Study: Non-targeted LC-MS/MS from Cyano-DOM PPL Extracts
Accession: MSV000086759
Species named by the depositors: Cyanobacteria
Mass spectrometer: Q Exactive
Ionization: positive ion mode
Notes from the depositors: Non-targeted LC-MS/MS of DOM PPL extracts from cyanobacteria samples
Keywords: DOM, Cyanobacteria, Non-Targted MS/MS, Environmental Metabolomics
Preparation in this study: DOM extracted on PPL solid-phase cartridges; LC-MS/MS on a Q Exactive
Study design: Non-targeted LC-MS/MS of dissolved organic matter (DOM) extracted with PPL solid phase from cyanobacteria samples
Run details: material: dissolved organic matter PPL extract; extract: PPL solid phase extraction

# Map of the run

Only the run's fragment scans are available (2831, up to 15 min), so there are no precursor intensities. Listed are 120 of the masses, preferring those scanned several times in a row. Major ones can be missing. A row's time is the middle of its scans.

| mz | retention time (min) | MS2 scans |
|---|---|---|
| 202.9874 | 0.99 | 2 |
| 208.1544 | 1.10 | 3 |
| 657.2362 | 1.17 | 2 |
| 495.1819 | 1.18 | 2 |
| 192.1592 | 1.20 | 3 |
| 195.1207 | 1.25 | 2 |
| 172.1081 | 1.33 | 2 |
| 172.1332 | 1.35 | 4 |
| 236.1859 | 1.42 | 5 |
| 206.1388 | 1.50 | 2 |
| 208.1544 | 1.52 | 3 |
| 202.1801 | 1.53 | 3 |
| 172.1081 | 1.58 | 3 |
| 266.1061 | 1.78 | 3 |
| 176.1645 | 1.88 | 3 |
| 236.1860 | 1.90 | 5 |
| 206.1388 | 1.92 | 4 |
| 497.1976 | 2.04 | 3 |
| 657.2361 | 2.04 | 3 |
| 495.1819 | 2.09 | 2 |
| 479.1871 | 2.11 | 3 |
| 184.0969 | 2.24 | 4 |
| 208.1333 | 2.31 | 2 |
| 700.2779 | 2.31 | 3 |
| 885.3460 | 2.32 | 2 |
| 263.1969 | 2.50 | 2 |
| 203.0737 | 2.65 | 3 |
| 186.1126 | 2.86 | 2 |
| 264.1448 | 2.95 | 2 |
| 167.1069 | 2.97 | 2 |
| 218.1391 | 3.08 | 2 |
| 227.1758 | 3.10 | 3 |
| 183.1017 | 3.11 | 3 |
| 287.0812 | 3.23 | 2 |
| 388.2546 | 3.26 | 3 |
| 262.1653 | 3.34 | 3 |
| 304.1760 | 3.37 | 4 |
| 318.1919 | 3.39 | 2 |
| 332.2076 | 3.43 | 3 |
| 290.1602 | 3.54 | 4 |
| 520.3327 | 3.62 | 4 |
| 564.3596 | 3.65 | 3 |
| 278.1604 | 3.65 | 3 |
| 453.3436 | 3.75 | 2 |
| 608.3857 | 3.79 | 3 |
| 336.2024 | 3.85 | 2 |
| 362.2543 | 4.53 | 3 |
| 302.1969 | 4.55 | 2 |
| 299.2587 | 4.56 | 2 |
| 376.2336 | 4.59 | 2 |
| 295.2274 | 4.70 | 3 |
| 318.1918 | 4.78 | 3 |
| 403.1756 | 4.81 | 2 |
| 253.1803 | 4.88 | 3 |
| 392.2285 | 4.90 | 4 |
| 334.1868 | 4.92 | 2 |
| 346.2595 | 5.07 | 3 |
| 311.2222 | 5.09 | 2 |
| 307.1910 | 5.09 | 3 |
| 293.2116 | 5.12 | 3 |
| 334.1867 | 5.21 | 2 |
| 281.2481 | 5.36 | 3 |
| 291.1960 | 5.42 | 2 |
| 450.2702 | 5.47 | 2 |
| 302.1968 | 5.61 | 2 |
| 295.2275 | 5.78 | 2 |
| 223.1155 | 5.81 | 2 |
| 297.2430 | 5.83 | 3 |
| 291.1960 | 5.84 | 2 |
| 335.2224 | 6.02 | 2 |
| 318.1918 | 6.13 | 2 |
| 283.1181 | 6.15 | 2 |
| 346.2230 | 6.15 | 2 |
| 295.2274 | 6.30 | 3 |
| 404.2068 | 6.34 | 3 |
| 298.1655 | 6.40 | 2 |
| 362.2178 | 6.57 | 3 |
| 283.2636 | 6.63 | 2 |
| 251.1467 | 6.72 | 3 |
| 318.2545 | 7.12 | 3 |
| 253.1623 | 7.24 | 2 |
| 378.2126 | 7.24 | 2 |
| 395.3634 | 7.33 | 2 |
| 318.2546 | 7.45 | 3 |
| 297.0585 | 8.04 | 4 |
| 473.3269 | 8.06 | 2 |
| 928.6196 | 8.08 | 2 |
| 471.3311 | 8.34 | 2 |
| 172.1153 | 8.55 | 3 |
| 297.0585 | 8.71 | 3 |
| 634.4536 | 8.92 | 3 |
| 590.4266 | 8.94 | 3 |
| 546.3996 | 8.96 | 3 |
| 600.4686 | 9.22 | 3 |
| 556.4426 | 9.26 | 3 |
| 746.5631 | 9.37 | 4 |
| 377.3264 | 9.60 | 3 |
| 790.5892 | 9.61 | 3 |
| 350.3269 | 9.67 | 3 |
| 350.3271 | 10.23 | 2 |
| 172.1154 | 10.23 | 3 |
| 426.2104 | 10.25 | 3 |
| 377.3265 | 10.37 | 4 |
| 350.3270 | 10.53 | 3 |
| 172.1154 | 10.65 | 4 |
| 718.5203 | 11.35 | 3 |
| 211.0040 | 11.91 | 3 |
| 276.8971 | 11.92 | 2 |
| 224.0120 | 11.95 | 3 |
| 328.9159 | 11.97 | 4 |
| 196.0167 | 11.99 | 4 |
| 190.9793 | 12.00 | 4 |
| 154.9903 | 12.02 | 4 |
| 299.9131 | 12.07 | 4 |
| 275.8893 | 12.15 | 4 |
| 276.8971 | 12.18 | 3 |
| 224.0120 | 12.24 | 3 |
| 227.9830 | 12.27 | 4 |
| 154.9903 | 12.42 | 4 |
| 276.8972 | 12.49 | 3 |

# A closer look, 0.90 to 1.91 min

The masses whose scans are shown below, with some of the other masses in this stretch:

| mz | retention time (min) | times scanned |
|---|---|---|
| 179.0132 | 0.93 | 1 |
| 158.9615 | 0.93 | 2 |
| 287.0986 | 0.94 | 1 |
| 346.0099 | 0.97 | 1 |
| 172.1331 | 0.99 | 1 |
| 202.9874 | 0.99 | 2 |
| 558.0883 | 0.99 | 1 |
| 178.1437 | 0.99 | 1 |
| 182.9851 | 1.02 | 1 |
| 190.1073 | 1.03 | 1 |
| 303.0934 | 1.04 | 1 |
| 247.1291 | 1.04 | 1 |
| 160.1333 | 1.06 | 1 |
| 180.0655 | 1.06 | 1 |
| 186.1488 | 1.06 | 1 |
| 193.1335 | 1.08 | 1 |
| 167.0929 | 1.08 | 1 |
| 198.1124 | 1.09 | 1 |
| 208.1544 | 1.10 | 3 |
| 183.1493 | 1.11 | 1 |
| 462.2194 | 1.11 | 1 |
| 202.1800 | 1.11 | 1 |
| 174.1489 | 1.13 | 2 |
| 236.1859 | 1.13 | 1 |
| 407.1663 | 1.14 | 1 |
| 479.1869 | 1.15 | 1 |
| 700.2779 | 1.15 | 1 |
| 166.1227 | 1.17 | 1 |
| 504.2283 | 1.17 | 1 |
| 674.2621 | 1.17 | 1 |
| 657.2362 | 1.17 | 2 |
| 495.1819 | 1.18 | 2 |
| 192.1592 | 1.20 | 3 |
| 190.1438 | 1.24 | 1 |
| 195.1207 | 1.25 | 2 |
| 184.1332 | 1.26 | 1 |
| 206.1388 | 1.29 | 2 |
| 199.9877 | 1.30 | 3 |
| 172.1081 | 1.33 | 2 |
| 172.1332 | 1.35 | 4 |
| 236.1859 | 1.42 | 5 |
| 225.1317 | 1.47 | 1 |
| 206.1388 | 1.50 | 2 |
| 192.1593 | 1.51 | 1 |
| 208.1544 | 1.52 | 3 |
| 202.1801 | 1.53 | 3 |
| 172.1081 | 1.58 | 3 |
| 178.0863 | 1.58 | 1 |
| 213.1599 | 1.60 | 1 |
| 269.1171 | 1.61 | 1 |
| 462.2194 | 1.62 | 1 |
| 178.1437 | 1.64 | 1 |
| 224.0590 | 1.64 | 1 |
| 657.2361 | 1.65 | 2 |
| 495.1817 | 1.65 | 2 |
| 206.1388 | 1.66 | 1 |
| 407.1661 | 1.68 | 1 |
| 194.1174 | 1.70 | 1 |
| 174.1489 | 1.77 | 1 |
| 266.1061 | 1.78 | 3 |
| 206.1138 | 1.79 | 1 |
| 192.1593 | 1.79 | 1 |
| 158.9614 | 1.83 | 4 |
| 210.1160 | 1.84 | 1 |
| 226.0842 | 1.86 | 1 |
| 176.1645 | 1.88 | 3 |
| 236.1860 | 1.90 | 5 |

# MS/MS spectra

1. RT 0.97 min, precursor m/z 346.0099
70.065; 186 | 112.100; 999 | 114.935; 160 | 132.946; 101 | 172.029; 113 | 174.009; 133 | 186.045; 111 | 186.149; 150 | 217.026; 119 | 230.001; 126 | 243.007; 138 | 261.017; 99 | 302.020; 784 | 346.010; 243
Likely iron adduct ion: FeC10H14N2O8+. This scan alone may not settle the call. Estimated probability 0.70.

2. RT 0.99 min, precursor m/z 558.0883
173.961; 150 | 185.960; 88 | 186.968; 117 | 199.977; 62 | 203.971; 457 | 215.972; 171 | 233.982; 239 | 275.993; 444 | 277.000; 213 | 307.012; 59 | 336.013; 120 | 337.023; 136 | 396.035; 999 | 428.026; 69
Precursor loses C6H10O5 to 396.035, C12H20O10 to 233.982.

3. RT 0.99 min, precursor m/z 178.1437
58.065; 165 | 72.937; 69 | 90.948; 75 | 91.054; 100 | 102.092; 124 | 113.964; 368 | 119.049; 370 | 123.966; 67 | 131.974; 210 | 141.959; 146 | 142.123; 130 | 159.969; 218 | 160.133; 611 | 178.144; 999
Precursor loses H2O to 160.133, 2 H2O to 142.123. Peaks explained: 160.133 C8H18NO2+, 142.123 C8H16NO+, 102.092 C5H12NO+, 91.054 C7H7+, 58.065 C3H8N+. Tentatively 1-[2-hydroxyethyl(2-hydroxypropyl)amino]propan-2-ol, CC(O)CN(CCO)CC(C)O or a related isomer (C8H19NO3, [M+H]+).

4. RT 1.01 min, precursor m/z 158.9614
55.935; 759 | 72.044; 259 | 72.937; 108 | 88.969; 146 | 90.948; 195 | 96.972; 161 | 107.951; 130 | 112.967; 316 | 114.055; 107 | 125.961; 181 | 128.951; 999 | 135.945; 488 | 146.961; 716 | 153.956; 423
Likely salt cluster ion. Estimated probability 0.80.

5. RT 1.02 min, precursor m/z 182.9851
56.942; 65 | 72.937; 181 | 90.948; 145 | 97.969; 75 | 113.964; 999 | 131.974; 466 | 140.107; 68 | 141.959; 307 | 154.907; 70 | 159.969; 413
Likely inorganic or metal-containing ion. Estimated probability 0.80.

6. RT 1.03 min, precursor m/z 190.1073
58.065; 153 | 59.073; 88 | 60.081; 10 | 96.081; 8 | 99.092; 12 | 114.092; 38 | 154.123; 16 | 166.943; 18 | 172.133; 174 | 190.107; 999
Precursor loses C5H8O4 to 58.065. Composition C8H16NO4+; not identified further. This scan alone may not settle the call. Estimated probability 0.98.

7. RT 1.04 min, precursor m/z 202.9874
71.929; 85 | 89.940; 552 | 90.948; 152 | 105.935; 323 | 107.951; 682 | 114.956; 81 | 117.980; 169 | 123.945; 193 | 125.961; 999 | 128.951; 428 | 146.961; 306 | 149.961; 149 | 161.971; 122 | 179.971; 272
Likely inorganic or metal-containing ion. Estimated probability 0.80.

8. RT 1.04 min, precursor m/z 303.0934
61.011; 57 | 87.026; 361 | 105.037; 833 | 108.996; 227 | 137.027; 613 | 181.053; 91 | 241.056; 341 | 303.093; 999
Ranked ion formulas (unconfirmed): C12H20N2O3PS+, score 0.46.

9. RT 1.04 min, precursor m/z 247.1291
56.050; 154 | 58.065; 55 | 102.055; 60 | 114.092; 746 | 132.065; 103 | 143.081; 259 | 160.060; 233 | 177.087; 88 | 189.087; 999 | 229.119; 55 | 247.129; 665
Peaks explained: 189.087 C7H13N2O4+, 114.092 C6H12NO+. Ion C10H19N2O5+, likely [M+H]+ of C10H18N2O5; structure open. Estimated probability 1.00. Class: Carboxylic acids and derivatives.

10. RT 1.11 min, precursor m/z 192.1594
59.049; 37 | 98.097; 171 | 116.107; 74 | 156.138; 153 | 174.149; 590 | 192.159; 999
The precursor loses H2O (water) to 174.149, H4O2 (two waters) to 156.138. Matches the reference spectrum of Triisopropanolamine. Formula C9H21NO3, ion [M+H]+, structure CC(O)CN(CC(C)O)CC(C)O. No standard was run, so an isomer is possible.

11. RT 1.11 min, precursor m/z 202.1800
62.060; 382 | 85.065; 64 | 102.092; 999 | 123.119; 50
Peaks explained: 102.092 C5H12NO+, 62.060 C2H8NO+. Putatively 4-Hydroxy-1-(2-hydroxyethyl)-2,2,6,6-tetramethylpiperidine (C11H23NO2, [M+H]+): CC1(C)CC(O)CC(C)(C)N1CCO

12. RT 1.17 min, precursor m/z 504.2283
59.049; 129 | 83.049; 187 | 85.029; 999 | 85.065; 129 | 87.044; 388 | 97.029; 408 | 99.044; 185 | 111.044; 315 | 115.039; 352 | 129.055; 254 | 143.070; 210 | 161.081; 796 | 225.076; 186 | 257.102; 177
Peaks explained: 161.081 C7H13O4+, 97.029 C5H5O2+, 87.044 C4H7O2+, 85.029 C4H5O2+. Tentative composition C19H38NO14+. Estimated probability 0.59.

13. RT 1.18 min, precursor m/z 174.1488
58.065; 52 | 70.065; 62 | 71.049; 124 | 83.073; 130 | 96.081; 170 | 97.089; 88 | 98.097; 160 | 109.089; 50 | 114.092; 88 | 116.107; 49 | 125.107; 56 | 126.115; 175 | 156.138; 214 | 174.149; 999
Comes out with scan 10, and the two masses fit one molecule, C9H21NO3, as [M+H]+ there and [M+H-H2O]+ here. The ion is then C9H20NO2+.
Ranked candidates for C9H21NO3 [M+H-H2O]+: Triisopropanolamine, CC(O)CN(CC(C)O)CC(C)O (0.14); other (0.86)

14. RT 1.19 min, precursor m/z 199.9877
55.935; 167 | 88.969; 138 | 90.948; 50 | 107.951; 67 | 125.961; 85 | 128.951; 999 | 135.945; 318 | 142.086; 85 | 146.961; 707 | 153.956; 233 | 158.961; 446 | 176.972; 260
Likely inorganic or metal-containing ion. Estimated probability 0.80.

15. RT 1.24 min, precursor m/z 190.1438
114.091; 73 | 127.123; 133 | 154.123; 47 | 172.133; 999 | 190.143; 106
Assigned ions: 172.133 C9H18NO2+, 154.123 C9H16NO+, 114.091 C6H12NO+. Ion C9H20NO3+, likely [M+H]+ of C9H19NO3; structure open. Estimated probability 0.97.

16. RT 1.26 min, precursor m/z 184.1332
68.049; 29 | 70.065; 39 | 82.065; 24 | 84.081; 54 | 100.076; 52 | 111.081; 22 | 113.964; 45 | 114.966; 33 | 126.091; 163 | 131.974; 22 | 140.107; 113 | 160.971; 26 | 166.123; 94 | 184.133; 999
Fragments: 166.123 C10H16NO+, 140.107 C8H14NO+, 126.091 C7H12NO+, 100.076 C5H10NO+, 84.081 C5H10N+, 70.065 C4H8N+. Composition C10H18NO2+; not identified further. Estimated probability 0.99.

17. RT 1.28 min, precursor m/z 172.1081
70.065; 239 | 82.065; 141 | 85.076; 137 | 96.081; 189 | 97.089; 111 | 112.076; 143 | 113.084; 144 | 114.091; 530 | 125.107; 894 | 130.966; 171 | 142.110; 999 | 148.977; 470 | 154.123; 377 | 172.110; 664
Tentative composition C7H14N3O2+.

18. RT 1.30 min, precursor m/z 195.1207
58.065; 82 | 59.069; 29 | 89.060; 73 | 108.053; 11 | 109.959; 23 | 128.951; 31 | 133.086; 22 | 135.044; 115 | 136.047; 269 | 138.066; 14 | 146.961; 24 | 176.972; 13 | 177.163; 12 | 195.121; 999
Precursor loses C3H9N to 136.047. Composition C11H16NO2+; not identified further. The selected precursor is its M+1 isotope peak.

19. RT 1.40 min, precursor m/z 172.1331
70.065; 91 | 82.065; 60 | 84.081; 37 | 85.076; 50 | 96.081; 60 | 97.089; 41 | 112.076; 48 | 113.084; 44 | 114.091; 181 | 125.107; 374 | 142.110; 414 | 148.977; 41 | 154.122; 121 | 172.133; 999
Precursor loses H2O to 154.122. Peaks explained: 154.122 C9H16NO+, 114.091 C6H12NO+, 70.065 C4H8N+. Tentative composition C9H18NO2+.

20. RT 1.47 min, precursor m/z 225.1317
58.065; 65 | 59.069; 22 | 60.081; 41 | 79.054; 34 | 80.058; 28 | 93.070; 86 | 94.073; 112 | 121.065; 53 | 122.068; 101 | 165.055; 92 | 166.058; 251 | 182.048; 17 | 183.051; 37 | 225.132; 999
Precursor loses C3H9N to 166.058. Composition C12H18NO3+; not identified further. The selected precursor is its M+1 isotope peak.

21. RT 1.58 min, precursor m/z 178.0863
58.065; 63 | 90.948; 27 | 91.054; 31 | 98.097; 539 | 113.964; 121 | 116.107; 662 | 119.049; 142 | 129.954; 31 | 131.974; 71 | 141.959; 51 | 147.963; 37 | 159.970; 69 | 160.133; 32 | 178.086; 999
Assigned ions: 119.049 C8H7O+, 91.054 C7H7+, 58.065 C3H8N+. Tentative composition C10H12NO2+.

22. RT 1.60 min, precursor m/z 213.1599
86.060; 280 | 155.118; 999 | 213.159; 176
Peaks explained: 155.118 C8H15N2O+, 86.060 C4H8NO+. Ion C11H21N2O2+, likely [M+H]+ of C11H20N2O2; structure open. Estimated probability 0.93.
Ranked candidates for C11H20N2O2 [M+H]+: N-ethyl-N-methyl-2-(2-oxopropyl)pyrrolidine-1-carboxamide, CCN(C)C(=O)N1CCCC1CC(C)=O (0.15); N-methyl-3-[2-(2-oxopropyl)pyrrolidin-1-yl]propanamide, CNC(=O)CCN1CCCC1CC(C)=O (0.04); other (0.81)

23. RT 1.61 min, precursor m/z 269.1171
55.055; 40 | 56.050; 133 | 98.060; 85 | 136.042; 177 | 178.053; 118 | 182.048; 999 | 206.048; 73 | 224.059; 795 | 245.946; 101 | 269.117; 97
Precursor loses C2H7N to 224.059, C3H9NO2 to 178.053. Assigned product ions: 224.059 C7H14NO5S+, 182.048 C5H12NO4S+, 136.042 C4H10NO2S+. Ion C9H21N2O5S+, likely [M+NH4]+ of C9H17NO5S; structure open. Estimated probability 0.76.
Ranked candidates for C9H17NO5S [M+NH4]+: 2-(butanoylamino)-4-methylsulfonylbutanoic acid, CCCC(=O)NC(CCS(C)(=O)=O)C(=O)O (0.38); ethyl 2-acetamido-4-methylsulfonylbutanoate, CCOC(=O)C(CCS(C)(=O)=O)NC(C)=O (0.08); other (0.54)

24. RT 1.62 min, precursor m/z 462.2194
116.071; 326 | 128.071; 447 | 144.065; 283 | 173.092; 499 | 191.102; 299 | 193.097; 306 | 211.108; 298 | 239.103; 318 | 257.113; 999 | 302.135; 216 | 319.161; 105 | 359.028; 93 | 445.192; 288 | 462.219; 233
Precursor loses NH3 to 445.192. Fragment formulas: 257.113 C11H17N2O5+, 173.092 C7H13N2O3+, 128.071 C6H10NO2+, 116.071 C5H10NO2+. Tentative composition C18H32N5O9+. Estimated probability 0.56.
Ranked candidates for C18H31N5O9 [M+H]+: CC(O)C(=O)NC(C)C(=O)NC(CCC(=O)NC(CCCC(N)C(=O)O)C(=O)O)C(N)=O (in silico) (0.11); other (0.89)

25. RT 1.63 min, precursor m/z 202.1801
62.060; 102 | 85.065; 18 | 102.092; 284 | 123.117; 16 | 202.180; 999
Fragments: 102.092 C5H12NO+, 85.065 C5H9O+, 62.060 C2H8NO+. [M+H]+ of C11H23NO2, probably 4-Hydroxy-1-(2-hydroxyethyl)-2,2,6,6-tetramethylpiperidine, CC1(C)CC(O)CC(C)(C)N1CCO. Estimated probability 0.78. Class: Piperidines.
Ranked candidates for C11H23NO2 [M+H]+: 4-Hydroxy-1-(2-hydroxyethyl)-2,2,6,6-tetramethylpiperidine, CC1(C)CC(O)CC(C)(C)N1CCO (0.78); 1-(2-hydroxyethyl)-2,2,5,6-tetramethylpiperidin-4-ol, CC1C(O)CC(C)(C)N(CCO)C1C (0.04); 1-(2-hydroxyethyl)-2,2,5,5-tetramethylpiperidin-4-ol, CC1(C)CN(CCO)C(C)(C)CC1O (0.04); other (0.14)

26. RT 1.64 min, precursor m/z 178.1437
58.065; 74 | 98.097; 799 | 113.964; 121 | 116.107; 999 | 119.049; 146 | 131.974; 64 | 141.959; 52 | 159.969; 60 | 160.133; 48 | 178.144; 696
Fragments: 116.107 C6H14NO+, 98.097 C6H12N+, 58.065 C3H8N+. Ion C8H20NO3+, likely [M+H]+ of C8H19NO3; structure open. Estimated probability 0.96. Class: Organooxygen compounds.

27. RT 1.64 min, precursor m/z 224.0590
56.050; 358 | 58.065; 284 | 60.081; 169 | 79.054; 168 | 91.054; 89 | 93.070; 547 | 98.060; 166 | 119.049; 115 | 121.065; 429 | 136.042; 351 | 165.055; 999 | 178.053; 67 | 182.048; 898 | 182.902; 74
Precursor loses C2H2O to 182.048. Peaks explained: 182.048 C5H12NO4S+, 136.042 C4H10NO2S+, 93.070 C7H9+, 60.081 C3H10N+, 58.065 C3H8N+, 56.050 C3H6N+. Composition C7H14NO5S+; not identified further. Estimated probability 0.99. Class: Carboxylic acids and derivatives.

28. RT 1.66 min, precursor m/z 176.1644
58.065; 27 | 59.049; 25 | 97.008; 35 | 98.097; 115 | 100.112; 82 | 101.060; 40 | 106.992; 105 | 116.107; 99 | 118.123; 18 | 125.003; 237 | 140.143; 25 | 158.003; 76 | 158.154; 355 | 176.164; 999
Fragments: 158.154 C9H20NO+, 116.107 C6H14NO+, 98.097 C6H12N+. Ion C9H22NO2+, likely [M+H]+ of C9H21NO2; structure open. Estimated probability 0.96. Class: Organonitrogen compounds.
Ranked candidates for C9H21NO2 [M+H]+: 1-[2-hydroxypropyl(propyl)amino]propan-2-ol, CCCN(CC(C)O)CC(C)O (0.13); other (0.87)

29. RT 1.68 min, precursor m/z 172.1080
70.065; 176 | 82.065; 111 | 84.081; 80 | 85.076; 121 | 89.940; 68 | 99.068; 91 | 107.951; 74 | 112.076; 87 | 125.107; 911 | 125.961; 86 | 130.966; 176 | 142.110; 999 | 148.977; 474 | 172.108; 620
Peaks explained: 85.076 C4H9N2+, 82.065 C5H8N+, 70.065 C4H8N+. Tentative composition C7H14N3O2+.

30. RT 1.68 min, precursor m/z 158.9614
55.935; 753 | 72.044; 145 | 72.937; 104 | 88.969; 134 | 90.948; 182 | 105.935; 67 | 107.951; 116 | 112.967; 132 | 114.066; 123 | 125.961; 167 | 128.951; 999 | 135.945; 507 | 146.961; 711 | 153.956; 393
Likely salt cluster ion. Estimated probability 0.80.

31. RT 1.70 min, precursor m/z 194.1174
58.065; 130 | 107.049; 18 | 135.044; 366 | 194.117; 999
Precursor loses C3H9N to 135.044. Assigned ions: 135.044 C8H7O2+, 107.049 C7H7O+, 58.065 C3H8N+. Tentatively (4-carboxyphenyl)methyl-trimethylazanium, C[N+](C)(C)Cc1ccc(C(=O)O)cc1 or a related isomer (C11H16NO2, [M]+). Estimated probability 0.52.
Ranked candidates for C11H16NO2 [M]+: (4-carboxyphenyl)methyl-trimethylazanium, C[N+](C)(C)Cc1ccc(C(=O)O)cc1 (0.35); (3-carboxyphenyl)methyl-trimethylazanium, C[N+](C)(C)Cc1cccc(C(=O)O)c1 (0.06); other (0.59)

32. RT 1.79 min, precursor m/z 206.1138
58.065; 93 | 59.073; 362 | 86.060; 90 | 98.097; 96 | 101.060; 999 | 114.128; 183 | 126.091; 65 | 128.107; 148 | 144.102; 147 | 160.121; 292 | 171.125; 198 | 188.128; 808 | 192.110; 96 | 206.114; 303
Tentative composition C7H16N3O4+. This ion alone may not settle the call.

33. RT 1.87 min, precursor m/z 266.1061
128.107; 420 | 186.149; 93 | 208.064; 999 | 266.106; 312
Fragment formulas: 208.064 C7H14NO4S+, 186.149 C10H20NO2+, 128.107 C7H14NO+. Ion C10H20NO5S+, likely [M+H]+ of C10H19NO5S; structure open. Estimated probability 0.96.

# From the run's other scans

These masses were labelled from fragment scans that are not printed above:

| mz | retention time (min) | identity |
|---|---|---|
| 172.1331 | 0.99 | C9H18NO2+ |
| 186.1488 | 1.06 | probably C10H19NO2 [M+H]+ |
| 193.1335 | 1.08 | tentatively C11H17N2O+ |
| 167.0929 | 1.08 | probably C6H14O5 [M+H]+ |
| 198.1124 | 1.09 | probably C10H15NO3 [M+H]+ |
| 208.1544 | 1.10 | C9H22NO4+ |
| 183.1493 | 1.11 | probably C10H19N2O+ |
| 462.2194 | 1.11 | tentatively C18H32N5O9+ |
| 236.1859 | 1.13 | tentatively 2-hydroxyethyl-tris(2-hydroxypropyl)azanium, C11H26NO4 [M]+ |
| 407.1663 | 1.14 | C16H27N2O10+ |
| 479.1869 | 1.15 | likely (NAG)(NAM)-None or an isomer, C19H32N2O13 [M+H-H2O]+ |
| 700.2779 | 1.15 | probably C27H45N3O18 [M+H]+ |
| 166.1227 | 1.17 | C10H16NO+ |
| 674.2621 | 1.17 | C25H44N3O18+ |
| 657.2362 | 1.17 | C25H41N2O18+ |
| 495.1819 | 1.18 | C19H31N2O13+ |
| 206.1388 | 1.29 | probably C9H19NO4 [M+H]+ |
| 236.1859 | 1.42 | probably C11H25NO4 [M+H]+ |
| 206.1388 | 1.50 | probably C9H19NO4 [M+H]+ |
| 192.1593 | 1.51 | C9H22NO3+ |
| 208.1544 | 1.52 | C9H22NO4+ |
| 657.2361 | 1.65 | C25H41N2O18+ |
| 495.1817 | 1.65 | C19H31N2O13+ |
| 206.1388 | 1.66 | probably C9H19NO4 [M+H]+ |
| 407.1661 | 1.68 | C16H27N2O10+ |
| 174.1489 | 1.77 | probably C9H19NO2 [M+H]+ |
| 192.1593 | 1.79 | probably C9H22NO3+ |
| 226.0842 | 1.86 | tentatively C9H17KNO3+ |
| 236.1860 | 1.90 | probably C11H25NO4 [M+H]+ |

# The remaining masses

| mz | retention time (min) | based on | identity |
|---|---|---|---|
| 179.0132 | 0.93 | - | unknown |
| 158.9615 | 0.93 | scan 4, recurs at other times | probably a salt cluster ion (perhaps background, or a peak's tail) |
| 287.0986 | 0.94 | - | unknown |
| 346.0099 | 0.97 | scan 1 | probably an iron adduct ion |
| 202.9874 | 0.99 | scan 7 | probably an inorganic or metal-containing ion |
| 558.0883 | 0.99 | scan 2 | unknown |
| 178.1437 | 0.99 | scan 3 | tentatively 1-[2-hydroxyethyl(2-hydroxypropyl)amino]propan-2-ol or an isomer, C8H19NO3 [M+H]+ |
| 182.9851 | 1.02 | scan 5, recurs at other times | probably an inorganic or metal-containing ion (perhaps background, or a peak's tail) |
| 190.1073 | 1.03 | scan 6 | probably C8H16NO4+ |
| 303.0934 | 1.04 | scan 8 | unknown |
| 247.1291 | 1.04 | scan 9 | probably C10H18N2O5 [M+H]+ |
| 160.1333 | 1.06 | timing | probably [M+H-H2O]+ of the molecule that gives 178.1437 (C8H19NO3) |
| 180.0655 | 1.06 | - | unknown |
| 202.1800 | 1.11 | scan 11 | putatively 4-Hydroxy-1-(2-hydroxyethyl)-2,2,6,6-tetramethylpiperidine, C11H23NO2 [M+H]+, usually a lab contaminant |
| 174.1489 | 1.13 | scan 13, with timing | probably [M+H-H2O]+ of the molecule that gives 192.1592 (putatively Triisopropanolamine), usually a lab contaminant |
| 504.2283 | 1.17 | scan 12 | tentatively C19H38NO14+ |
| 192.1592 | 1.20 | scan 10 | putatively Triisopropanolamine, C9H21NO3 [M+H]+, usually a lab contaminant |
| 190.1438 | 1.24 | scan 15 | probably C9H19NO3 [M+H]+ |
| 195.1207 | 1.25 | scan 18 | perhaps an isotope peak of C11H16NO2+ |
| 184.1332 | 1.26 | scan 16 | C10H18NO2+ |
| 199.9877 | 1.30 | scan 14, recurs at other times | probably an inorganic or metal-containing ion (perhaps background, or a peak's tail) |
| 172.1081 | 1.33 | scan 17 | tentatively C7H14N3O2+ |
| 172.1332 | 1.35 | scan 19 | tentatively C9H18NO2+ |
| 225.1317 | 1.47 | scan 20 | perhaps an isotope peak of C12H18NO3+ |
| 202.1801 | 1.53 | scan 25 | likely 4-Hydroxy-1-(2-hydroxyethyl)-2,2,6,6-tetramethylpiperidine, C11H23NO2 [M+H]+, usually a lab contaminant |
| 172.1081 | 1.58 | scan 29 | tentatively C7H14N3O2+ |
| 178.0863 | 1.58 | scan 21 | tentatively C10H12NO2+ |
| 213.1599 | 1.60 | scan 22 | probably C11H20N2O2 [M+H]+ |
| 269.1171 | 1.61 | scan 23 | probably C9H17NO5S [M+NH4]+ |
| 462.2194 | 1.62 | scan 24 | tentatively C18H32N5O9+ |
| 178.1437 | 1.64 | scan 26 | probably C8H19NO3 [M+H]+ |
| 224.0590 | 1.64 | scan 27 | C7H14NO5S+ |
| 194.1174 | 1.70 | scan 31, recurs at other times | tentatively (4-carboxyphenyl)methyl-trimethylazanium or an isomer, C11H16NO2 [M]+, usually a lab contaminant (perhaps background, or a peak's tail) |
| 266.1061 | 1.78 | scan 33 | probably C10H19NO5S [M+H]+ |
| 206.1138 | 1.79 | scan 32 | tentatively C7H16N3O4+ |
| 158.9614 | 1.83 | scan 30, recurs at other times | probably a salt cluster ion (perhaps background, or a peak's tail) |
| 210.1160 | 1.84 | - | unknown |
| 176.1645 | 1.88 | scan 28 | probably C9H21NO2 [M+H]+ |

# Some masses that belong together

- At 0.99 min, 2 masses probably come from one molecule, tentatively 1-[2-hydroxyethyl(2-hydroxypropyl)amino]propan-2-ol or an isomer (C8H19NO3): 178.1437 [M+H]+ and 160.1333 [M+H-H2O]+.
- At 1.20 min, 2 masses probably come from one molecule, putatively Triisopropanolamine (C9H21NO3), usually a lab contaminant: 192.1592 [M+H]+ and 174.1489 [M+H-H2O]+.